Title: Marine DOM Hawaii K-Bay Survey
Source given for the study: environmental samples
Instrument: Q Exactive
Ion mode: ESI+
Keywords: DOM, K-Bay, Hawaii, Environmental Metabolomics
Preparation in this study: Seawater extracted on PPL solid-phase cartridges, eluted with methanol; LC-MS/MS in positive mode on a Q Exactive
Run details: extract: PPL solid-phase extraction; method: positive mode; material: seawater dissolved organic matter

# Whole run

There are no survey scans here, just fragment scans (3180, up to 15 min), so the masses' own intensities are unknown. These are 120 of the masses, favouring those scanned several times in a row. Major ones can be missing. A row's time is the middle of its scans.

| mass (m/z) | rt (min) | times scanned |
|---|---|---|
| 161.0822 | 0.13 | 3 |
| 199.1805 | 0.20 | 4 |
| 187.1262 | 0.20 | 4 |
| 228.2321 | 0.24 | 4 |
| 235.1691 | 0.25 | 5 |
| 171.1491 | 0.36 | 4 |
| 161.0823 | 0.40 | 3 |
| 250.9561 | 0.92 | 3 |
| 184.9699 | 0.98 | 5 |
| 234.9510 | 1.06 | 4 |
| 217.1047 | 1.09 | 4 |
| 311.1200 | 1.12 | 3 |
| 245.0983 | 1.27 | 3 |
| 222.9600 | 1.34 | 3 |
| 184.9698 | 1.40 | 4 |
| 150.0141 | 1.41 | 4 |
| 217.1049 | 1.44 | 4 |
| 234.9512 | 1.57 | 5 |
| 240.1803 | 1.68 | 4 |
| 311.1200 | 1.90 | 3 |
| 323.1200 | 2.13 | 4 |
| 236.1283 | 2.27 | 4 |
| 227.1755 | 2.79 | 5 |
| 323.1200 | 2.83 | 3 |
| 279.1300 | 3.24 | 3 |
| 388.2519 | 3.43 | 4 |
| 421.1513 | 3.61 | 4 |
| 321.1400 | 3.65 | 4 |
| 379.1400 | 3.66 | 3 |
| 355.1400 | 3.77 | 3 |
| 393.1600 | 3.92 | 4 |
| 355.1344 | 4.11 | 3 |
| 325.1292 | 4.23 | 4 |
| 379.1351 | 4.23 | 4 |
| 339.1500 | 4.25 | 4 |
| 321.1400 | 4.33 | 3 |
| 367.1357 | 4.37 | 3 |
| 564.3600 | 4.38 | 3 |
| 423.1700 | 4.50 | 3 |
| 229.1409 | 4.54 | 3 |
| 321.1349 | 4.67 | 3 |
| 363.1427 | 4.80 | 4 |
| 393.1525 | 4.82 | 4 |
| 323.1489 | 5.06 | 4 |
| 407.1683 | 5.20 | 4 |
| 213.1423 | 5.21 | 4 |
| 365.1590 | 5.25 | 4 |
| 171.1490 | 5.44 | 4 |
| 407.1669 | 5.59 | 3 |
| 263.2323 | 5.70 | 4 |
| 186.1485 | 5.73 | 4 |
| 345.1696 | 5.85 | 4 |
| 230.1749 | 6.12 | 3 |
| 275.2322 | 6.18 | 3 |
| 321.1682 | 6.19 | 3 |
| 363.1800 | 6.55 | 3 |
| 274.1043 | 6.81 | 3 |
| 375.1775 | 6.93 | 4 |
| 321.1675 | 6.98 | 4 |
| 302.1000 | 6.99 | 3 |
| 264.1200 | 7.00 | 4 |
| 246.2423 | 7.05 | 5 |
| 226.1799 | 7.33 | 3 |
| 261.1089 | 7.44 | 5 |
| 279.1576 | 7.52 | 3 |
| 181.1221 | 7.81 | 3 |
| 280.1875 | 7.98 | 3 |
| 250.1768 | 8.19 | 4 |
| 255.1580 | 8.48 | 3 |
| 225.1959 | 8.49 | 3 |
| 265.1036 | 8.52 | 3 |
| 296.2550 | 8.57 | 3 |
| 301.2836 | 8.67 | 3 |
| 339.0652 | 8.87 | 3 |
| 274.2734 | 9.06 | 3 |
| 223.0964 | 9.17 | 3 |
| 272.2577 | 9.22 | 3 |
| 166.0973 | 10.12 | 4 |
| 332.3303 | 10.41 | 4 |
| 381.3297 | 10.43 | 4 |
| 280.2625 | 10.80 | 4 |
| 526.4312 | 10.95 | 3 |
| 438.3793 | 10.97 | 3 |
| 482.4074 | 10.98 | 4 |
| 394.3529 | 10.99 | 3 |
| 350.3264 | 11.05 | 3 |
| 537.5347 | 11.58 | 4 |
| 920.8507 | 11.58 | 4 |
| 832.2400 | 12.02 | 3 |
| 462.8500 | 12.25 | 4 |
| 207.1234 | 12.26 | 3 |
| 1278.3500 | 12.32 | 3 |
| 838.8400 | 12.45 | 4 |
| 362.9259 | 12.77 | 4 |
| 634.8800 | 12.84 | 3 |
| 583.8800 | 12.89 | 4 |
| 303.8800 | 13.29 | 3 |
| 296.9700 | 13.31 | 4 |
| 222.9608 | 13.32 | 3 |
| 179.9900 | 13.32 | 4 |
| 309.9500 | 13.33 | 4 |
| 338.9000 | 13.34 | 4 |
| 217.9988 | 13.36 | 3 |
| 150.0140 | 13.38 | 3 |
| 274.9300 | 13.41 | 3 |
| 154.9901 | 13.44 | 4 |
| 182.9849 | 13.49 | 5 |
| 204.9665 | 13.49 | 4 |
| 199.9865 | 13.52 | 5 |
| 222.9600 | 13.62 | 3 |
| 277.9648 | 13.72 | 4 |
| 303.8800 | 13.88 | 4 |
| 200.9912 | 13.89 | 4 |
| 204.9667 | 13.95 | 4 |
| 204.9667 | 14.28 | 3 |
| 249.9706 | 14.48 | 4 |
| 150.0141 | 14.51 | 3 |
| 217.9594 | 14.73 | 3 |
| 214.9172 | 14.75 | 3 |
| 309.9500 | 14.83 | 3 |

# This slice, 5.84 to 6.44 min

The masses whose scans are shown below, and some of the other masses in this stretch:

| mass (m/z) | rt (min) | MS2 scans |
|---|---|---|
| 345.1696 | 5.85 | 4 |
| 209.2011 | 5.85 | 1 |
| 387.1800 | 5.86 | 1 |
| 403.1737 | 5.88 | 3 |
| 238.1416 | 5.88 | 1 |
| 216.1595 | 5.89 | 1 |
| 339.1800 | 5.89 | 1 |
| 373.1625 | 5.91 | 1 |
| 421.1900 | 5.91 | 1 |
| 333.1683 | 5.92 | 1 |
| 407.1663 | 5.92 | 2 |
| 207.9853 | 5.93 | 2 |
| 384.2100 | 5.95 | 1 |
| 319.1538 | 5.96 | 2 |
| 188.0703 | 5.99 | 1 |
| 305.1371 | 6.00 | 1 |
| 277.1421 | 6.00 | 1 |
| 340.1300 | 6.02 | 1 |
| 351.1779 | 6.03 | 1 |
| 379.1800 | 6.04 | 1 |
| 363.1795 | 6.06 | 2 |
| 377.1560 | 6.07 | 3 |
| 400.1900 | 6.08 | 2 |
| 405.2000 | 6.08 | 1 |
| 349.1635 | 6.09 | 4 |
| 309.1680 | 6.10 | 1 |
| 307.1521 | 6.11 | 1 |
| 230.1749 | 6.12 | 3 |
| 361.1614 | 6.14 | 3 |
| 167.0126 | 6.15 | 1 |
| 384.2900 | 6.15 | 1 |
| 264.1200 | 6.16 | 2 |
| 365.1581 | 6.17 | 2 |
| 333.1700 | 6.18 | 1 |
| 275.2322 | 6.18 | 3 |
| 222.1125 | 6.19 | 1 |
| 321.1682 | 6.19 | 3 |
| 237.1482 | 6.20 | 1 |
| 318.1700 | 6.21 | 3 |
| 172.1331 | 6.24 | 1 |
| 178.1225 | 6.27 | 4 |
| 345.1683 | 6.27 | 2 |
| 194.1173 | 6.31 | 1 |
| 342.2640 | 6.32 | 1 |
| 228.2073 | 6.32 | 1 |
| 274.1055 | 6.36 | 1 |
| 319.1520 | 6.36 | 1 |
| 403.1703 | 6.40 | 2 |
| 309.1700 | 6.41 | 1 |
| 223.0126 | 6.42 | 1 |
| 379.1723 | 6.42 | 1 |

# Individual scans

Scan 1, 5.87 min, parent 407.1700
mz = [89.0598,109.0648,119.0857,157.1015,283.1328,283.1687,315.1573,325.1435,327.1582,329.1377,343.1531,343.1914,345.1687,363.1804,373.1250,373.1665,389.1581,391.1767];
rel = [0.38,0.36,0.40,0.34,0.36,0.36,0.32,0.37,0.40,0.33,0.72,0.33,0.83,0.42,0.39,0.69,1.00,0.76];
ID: Mass differences fit CO2 to 363.1804. Ranked ion formulas (unconfirmed): C21H27O8+ 0.69. The first would be C21H26O8 as [M+H]+. If C21H27O8+: assigned ions: 389.1581 C21H25O7+, 363.1804 C20H27O6+, 345.1687 C20H25O5+, 343.1531 C20H23O5+, 329.1377 C19H21O5+, 327.1582 C20H23O4+, 325.1435 C20H21O4+, 283.1687 C19H23O2+, 283.1328 C18H19O3+, 157.1015 C12H13+, 119.0857 C9H11+, 109.0648 C7H9O+, 89.0598 C4H9O2+. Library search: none.

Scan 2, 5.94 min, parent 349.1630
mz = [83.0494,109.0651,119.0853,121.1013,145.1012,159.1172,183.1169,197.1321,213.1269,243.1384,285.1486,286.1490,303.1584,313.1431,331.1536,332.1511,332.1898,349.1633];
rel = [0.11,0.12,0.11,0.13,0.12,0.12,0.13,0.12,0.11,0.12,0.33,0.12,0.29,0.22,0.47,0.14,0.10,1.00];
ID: Ion C19H25O6+, likely [M+H]+ of C19H24O6; structure open. (p = 0.80).
Annotated peaks:
- 83.0494 C5H7O+
- 109.0651 C7H9O+
- 119.0853 C9H11+
- 121.1013 C9H13+
- 145.1012 C11H13+
- 159.1172 C12H15+
- 183.1169 C14H15+
- 197.1321 C15H17+
- 213.1269 C15H17O+
- 243.1384 C16H19O2+
- 285.1486 C18H21O3+
- 303.1584 C18H23O4+
- 313.1431 C19H21O4+
- 331.1536 C19H23O5+
- 349.1633 C19H25O6+ precursor
Chance of each structure for C19H24O6 [M+H]+:
- CC(CO)C1OC(=O)C=C2C3(C)CCCC4(C)C(=O)OC(C43)C3OC213: 0.06
- CC(C)C1OC(=O)C=C2C3(C)CCC(O)C4(C)C(=O)OC(C34)C3OC213: 0.04
- Eurycomalactone, CC1=CC(=O)C(O)C2(C)C1CC(=O)C1(C)C3C(=O)OC(C3C)C(O)C12: 0.04
- other: 0.86

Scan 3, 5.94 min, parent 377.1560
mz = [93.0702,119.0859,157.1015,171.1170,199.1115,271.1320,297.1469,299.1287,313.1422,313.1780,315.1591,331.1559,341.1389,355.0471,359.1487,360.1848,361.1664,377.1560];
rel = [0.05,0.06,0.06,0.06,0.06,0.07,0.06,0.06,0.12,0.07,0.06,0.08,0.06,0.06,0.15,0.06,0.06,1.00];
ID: Ion formula probably C18H26NaO7+. (p = 0.60).
Annotated peaks:
- 93.0702 C7H9+
- 119.0859 C9H11+
- 157.1015 C12H13+
- 171.1170 C13H15+
- 199.1115 C14H15O+
- 271.1320 C17H19O3+
- 297.1469 C17H22NaO3+
- 299.1287 C18H19O4+
- 313.1422 C17H22NaO4+
- 377.1560 C18H26NaO7+ precursor

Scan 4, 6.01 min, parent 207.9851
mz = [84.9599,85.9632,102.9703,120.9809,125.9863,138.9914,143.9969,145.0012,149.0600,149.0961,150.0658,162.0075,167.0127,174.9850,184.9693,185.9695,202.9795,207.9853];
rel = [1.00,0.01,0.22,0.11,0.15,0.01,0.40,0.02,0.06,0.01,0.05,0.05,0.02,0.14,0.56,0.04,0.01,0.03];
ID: Reads as inorganic or metal-containing ion. (p = 0.80)

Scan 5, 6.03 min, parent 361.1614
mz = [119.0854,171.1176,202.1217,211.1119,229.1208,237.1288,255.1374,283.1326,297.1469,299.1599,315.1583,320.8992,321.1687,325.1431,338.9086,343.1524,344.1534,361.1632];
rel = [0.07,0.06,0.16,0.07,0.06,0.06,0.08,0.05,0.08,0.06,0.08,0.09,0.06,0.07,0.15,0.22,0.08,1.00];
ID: Ion formula probably C18H26NaO6+. (p = 0.84).
Annotated peaks:
- 119.0854 C9H11+
- 171.1176 C13H15+
- 211.1119 C15H15O+
- 229.1208 C13H18NaO2+
- 255.1374 C17H19O2+
- 283.1326 C18H19O3+
- 297.1469 C17H22NaO3+
- 315.1583 C17H24NaO4+
- 343.1524 C18H24NaO5+
- 361.1632 C18H26NaO6+ precursor

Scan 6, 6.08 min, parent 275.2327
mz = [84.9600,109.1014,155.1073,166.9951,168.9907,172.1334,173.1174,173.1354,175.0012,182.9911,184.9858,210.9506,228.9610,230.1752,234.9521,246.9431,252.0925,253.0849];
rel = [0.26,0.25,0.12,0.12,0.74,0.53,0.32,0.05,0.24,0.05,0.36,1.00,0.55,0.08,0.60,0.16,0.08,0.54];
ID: Low-mass fragments fit 173.1174 C9H17O3+, 172.1334 C9H18NO2+. Formula: undetermined. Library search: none.

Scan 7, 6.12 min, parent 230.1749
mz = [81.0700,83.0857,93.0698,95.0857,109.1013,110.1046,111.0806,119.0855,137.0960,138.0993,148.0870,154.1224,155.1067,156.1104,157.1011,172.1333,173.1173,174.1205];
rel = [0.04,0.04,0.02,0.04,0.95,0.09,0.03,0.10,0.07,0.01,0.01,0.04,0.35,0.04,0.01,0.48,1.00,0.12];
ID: The ion is C12H24NO3+. (p = 0.94).
Annotated peaks:
- 83.0857 C6H11+
- 95.0857 C7H11+
- 109.1013 C8H13+
- 119.0855 C9H11+
- 137.0960 C9H13O+
- 155.1067 C9H15O2+
- 172.1333 C9H18NO2+
- 173.1173 C9H17O3+

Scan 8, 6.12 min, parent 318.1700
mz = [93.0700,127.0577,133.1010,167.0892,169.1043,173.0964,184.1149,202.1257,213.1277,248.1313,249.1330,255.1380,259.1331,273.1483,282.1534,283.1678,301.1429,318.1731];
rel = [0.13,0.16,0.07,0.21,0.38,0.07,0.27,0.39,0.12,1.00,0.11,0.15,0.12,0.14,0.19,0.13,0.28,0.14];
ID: Mass differences fit NH3 to 301.1429, CH3NO to 273.1483. Low-mass fragments fit 133.1010 C10H13+, 93.0700 C7H9+. Formula: undetermined. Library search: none.

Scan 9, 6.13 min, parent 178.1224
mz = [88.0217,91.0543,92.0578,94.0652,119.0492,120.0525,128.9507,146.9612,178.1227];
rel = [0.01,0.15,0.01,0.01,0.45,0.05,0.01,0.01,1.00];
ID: The ion is C11H16NO+. (p = 1.00).
Annotated peaks:
- 91.0543 C7H7+
- 119.0492 C8H7O+
- 178.1227 C11H16NO+ precursor

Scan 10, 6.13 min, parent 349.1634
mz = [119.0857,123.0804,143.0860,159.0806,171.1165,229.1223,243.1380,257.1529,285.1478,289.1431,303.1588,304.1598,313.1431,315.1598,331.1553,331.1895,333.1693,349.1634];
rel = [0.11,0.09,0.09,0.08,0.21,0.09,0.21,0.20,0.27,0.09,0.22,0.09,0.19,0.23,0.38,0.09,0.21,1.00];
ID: The ion is C19H25O6+. (p = 1.00).
Annotated peaks:
- 119.0857 C9H11+
- 123.0804 C8H11O+
- 143.0860 C11H11+
- 159.0806 C11H11O+
- 171.1165 C13H15+
- 229.1223 C15H17O2+
- 243.1380 C16H19O2+
- 257.1529 C17H21O2+
- 285.1478 C18H21O3+
- 289.1431 C17H21O4+
- 303.1588 C18H23O4+
- 313.1431 C19H21O4+
- 331.1553 C19H23O5+
- 349.1634 C19H25O6+ precursor

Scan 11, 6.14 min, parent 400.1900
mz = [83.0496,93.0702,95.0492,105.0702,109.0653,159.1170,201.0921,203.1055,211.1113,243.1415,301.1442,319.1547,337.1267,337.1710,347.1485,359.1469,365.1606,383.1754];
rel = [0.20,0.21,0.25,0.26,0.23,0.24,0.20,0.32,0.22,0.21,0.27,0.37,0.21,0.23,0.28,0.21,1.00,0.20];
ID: Low-mass fragments fit 159.1170 C12H15+, 109.0653 C7H9O+, 105.0702 C8H9+, 95.0492 C6H7O+, 93.0702 C7H9+, 83.0496 C5H7O+. Formula: undetermined. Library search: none.

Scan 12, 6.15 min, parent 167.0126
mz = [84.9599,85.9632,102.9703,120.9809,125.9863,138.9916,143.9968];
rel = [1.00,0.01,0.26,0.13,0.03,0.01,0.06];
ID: Reads as inorganic or metal-containing ion. (p = 0.80)

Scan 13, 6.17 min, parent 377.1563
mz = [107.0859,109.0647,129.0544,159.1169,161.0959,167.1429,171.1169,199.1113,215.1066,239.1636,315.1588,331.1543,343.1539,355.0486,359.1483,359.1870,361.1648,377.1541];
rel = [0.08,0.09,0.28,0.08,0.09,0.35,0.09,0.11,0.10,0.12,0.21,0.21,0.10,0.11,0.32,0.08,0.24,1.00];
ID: Low-mass fragments fit 171.1169 C13H15+, 159.1169 C12H15+, 107.0859 C8H11+. Formula: undetermined. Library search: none.

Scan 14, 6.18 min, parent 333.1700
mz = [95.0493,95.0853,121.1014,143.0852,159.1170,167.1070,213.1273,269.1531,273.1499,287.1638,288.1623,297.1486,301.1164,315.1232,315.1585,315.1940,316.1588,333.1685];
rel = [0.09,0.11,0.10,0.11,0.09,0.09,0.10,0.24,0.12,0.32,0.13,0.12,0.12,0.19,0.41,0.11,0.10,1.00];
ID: Ion C19H25O5+, likely [M+H]+ of C19H24O5; structure open. (p = 0.71).
Annotated peaks:
- 95.0493 C6H7O+
- 95.0853 C7H11+
- 121.1014 C9H13+
- 143.0852 C11H11+
- 159.1170 C12H15+
- 167.1070 C10H15O2+
- 213.1273 C15H17O+
- 269.1531 C18H21O2+
- 273.1499 C17H21O3+
- 287.1638 C18H23O3+
- 297.1486 C19H21O3+
- 315.1585 C19H23O4+
- 333.1685 C19H25O5+ precursor

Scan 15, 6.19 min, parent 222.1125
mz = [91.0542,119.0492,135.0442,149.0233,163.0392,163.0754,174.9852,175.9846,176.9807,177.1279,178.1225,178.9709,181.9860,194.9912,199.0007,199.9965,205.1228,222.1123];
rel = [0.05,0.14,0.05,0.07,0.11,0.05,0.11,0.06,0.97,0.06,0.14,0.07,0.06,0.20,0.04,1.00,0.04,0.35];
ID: Ion formula probably C12H16NO3+. A better scan would help confirm this. Much of the strong signal is not assigned to this ion.

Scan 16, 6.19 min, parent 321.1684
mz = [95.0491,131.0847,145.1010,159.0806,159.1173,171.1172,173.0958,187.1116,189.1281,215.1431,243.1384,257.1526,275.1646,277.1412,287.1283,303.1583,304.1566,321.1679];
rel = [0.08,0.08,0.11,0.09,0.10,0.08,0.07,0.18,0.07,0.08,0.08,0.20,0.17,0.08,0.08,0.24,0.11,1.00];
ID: Ion C18H25O5+, likely [M+H]+ of C18H24O5; structure open. (p = 0.72).
Annotated peaks:
- 95.0491 C6H7O+
- 131.0847 C10H11+
- 145.1010 C11H13+
- 159.0806 C11H11O+
- 159.1173 C12H15+
- 171.1172 C13H15+
- 173.0958 C12H13O+
- 187.1116 C13H15O+
- 189.1281 C13H17O+
- 215.1431 C15H19O+
- 243.1384 C16H19O2+
- 257.1526 C17H21O2+
- 275.1646 C17H23O3+
- 287.1283 C17H19O4+
- 303.1583 C18H23O4+
- 321.1679 C18H25O5+ precursor

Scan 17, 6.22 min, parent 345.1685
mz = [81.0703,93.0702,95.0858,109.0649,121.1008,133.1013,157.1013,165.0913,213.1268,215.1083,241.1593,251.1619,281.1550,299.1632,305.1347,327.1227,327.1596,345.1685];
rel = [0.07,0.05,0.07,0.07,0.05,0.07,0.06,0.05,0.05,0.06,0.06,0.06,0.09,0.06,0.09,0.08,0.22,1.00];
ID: The ion is C20H25O5+. (p = 0.99).
Annotated peaks:
- 81.0703 C6H9+
- 93.0702 C7H9+
- 95.0858 C7H11+
- 109.0649 C7H9O+
- 121.1008 C9H13+
- 133.1013 C10H13+
- 157.1013 C12H13+
- 165.0913 C10H13O2+
- 213.1268 C15H17O+
- 241.1593 C17H21O+
- 281.1550 C19H21O2+
- 299.1632 C19H23O3+
- 327.1596 C20H23O4+
- 345.1685 C20H25O5+ precursor
Chance of each structure:
- CC1CC2(C)C(CC3OC34C(C)C3(C)OC3C3OC324)C2=C1C(=O)OC2 as [M+H]+: 0.20
- CC1C2OC(C3=CC(=O)OC3)CC1(C)C1CCC=C3C(=O)OC2C31C as [M+H]+: 0.06
- CC(C)C12OC1C=C1C3(C)CCC4=C(COC4=O)C3CC3OC13C2O as [M+H]+: 0.05
- Enmein, C=C1C(=O)C23CC1CCC2C12COC(O)C1C(C)(C)C(O)CC2OC3=O as [M+H-H2O]+: 0.04
- CC12C3CCCC1C1(C)CC4(c5ccoc5)OC(C2OC3=O)C1(C)O4 as [M+H]+: 0.03
- other: 0.62

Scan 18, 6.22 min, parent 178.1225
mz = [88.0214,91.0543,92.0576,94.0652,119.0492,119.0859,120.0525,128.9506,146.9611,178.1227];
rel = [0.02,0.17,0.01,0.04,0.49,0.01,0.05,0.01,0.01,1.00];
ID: The ion is C11H16NO+. (p = 1.00).
Annotated peaks:
- 91.0543 C7H7+
- 94.0652 C6H8N+
- 119.0492 C8H7O+
- 178.1227 C11H16NO+ precursor

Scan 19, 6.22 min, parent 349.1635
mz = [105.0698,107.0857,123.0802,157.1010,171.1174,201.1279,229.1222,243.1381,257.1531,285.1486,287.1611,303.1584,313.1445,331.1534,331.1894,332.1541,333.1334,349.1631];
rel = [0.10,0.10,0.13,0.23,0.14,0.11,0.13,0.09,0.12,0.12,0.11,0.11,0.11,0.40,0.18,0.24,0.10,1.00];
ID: Ion C19H25O6+, likely [M+H]+ of C19H24O6; structure open. (p = 0.84).
Annotated peaks:
- 105.0698 C8H9+
- 107.0857 C8H11+
- 123.0802 C8H11O+
- 157.1010 C12H13+
- 171.1174 C13H15+
- 201.1279 C14H17O+
- 229.1222 C15H17O2+
- 243.1381 C16H19O2+
- 257.1531 C17H21O2+
- 285.1486 C18H21O3+
- 303.1584 C18H23O4+
- 313.1445 C19H21O4+
- 331.1534 C19H23O5+
- 333.1334 C18H21O6+
- 349.1631 C19H25O6+ precursor
Chance of each structure for C19H24O6 [M+H]+:
- Eurycomalactone, CC1=CC(=O)C(O)C2(C)C1CC(=O)C1(C)C3C(=O)OC(C3C)C(O)C12: 0.06
- CC(C)C1OC(=O)C=C2C3(C)CCC(O)C4(C)C(=O)OC(C34)C3OC213: 0.04
- Abybetaomicin D, CC1CC(C)C(O)=C2C(=O)OC34CC(C)C5OC23C(CC4C5O)C1=O: 0.03
- other: 0.87

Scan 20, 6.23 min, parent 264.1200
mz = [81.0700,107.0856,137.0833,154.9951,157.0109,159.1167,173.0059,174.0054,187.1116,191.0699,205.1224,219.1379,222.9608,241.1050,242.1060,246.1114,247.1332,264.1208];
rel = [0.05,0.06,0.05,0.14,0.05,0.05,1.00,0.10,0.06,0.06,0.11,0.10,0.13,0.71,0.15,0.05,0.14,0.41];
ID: Ion formula probably C12H19NNaO4+. This ion alone may not settle the call. Much of the strong signal is not assigned to this ion.

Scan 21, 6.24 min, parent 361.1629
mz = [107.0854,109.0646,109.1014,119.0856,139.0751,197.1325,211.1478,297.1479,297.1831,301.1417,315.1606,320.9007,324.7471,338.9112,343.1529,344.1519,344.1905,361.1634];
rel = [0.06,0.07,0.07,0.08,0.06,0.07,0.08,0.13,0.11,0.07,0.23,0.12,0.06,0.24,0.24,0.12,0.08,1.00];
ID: Ion formula probably C20H25O6+. (p = 0.76).
Annotated peaks:
- 107.0854 C8H11+
- 109.0646 C7H9O+
- 109.1014 C8H13+
- 119.0856 C9H11+
- 139.0751 C8H11O2+
- 197.1325 C15H17+
- 211.1478 C16H19+
- 297.1479 C19H21O3+
- 315.1606 C19H23O4+
- 343.1529 C20H23O5+
- 361.1634 C20H25O6+ precursor
Chance of each structure for C20H24O6 [M+H]+:
- Sculponeatin A, C=C1C(=O)C23CC1CC(O)C2C12COC4OCC(C)(CCC1OC3=O)C42: 0.14
- other: 0.86

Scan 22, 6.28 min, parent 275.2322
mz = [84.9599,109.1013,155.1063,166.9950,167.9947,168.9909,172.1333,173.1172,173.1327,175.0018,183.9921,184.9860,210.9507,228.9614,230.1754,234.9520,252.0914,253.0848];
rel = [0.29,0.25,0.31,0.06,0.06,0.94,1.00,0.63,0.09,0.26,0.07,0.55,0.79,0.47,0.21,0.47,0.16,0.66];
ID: Mass differences fit C2H7N to 230.1754. Low-mass fragments fit 172.1333 C9H18NO2+. Formula: undetermined. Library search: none.

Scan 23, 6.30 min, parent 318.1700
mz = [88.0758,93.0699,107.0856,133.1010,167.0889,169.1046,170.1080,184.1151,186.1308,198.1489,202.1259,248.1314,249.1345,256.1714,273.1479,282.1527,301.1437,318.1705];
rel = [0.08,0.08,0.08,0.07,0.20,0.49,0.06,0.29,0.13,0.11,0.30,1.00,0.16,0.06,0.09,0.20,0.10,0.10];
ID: Mass differences fit NH3 to 301.1437. Low-mass fragments fit 133.1010 C10H13+, 107.0856 C8H11+, 93.0699 C7H9+, 88.0758 C4H10NO+. Formula: undetermined. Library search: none.

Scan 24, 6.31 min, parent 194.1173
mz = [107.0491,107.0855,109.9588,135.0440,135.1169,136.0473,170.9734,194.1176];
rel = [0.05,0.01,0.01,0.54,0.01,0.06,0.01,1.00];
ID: The ion is C11H16NO2+. (p = 0.99).
Annotated peaks:
- 107.0491 C7H7O+
- 135.0440 C8H7O2+
- 194.1176 C11H16NO2+ precursor

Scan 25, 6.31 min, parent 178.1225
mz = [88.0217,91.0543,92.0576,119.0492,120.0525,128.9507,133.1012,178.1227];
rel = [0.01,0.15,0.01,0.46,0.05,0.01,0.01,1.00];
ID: The ion is C11H16NO+. (p = 1.00).
Annotated peaks:
- 91.0543 C7H7+
- 119.0492 C8H7O+
- 178.1227 C11H16NO+ precursor

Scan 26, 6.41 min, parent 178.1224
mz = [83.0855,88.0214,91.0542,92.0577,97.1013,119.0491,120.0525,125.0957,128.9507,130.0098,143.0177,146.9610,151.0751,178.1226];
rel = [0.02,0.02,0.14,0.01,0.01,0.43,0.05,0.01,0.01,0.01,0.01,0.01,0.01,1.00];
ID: The ion is C11H16NO+. (p = 1.00).
Annotated peaks:
- 83.0855 C6H11+
- 91.0542 C7H7+
- 119.0491 C8H7O+
- 178.1226 C11H16NO+ precursor
Chance of each structure for C11H16NO [M]+:
- trimethyl(phenacyl)azanium, C[N+](C)(C)CC(=O)c1ccccc1: 0.51
- other: 0.49

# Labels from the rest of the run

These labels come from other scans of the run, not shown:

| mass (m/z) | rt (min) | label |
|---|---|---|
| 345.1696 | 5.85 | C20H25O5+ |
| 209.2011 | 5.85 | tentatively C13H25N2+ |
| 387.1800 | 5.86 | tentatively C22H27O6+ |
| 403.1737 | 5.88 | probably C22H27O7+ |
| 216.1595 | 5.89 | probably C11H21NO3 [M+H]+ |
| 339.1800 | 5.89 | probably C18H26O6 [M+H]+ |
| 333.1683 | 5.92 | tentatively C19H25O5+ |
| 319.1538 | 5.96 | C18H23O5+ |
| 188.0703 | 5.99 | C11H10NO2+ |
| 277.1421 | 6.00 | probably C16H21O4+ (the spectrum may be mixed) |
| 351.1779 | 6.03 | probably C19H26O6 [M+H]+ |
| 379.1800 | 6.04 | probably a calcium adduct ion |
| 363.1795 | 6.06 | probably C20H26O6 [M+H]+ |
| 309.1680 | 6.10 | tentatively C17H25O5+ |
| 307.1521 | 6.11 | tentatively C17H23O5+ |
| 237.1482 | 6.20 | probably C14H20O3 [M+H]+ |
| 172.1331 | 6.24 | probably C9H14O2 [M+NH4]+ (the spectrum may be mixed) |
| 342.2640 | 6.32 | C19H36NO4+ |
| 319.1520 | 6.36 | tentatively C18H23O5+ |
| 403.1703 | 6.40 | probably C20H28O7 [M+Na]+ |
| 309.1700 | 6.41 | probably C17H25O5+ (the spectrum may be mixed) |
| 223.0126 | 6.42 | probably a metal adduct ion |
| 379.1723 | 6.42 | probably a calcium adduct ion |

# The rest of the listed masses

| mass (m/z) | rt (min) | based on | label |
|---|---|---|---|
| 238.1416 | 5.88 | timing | probably [M+Na]+ of the molecule that gives 216.1595 (C11H21NO3) |
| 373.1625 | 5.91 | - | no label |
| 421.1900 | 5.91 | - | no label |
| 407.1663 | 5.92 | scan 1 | no label |
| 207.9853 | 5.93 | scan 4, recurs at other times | probably an inorganic or metal-containing ion (perhaps background, or a peak's tail) |
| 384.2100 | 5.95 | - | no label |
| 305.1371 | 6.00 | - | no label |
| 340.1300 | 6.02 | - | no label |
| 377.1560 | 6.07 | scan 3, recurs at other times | tentatively C18H26NaO7+ (perhaps background, or a peak's tail) |
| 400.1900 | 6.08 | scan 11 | no label |
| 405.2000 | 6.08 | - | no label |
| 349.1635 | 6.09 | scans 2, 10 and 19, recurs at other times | probably C19H24O6 [M+H]+ (perhaps background, or a peak's tail) |
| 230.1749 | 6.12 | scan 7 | C12H24NO3+ |
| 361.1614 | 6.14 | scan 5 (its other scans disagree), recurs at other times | tentatively C18H26NaO6+ (perhaps background, or a peak's tail) |
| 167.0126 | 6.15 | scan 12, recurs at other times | probably an inorganic or metal-containing ion (perhaps background, or a peak's tail) |
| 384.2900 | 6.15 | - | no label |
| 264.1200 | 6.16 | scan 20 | tentatively C12H19NNaO4+ (the spectrum may be mixed) |
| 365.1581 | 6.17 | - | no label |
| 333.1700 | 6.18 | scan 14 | probably C19H24O5 [M+H]+ |
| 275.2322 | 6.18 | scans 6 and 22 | no label |
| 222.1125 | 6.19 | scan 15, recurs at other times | tentatively C12H16NO3+ (the spectrum may be mixed) (perhaps background, or a peak's tail) |
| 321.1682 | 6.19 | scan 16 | probably C18H24O5 [M+H]+ |
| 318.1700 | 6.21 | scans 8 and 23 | no label |
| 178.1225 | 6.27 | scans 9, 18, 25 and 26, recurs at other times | C11H16NO+ (perhaps background, or a peak's tail) |
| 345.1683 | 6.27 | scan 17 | C20H25O5+ |
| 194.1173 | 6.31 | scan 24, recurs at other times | C11H16NO2+ (perhaps background, or a peak's tail) |
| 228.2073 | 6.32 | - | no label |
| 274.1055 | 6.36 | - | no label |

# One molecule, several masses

- At 5.89 min, 2 masses probably come from one molecule, C11H21NO3: 216.1595 [M+H]+ and 238.1416 [M+Na]+.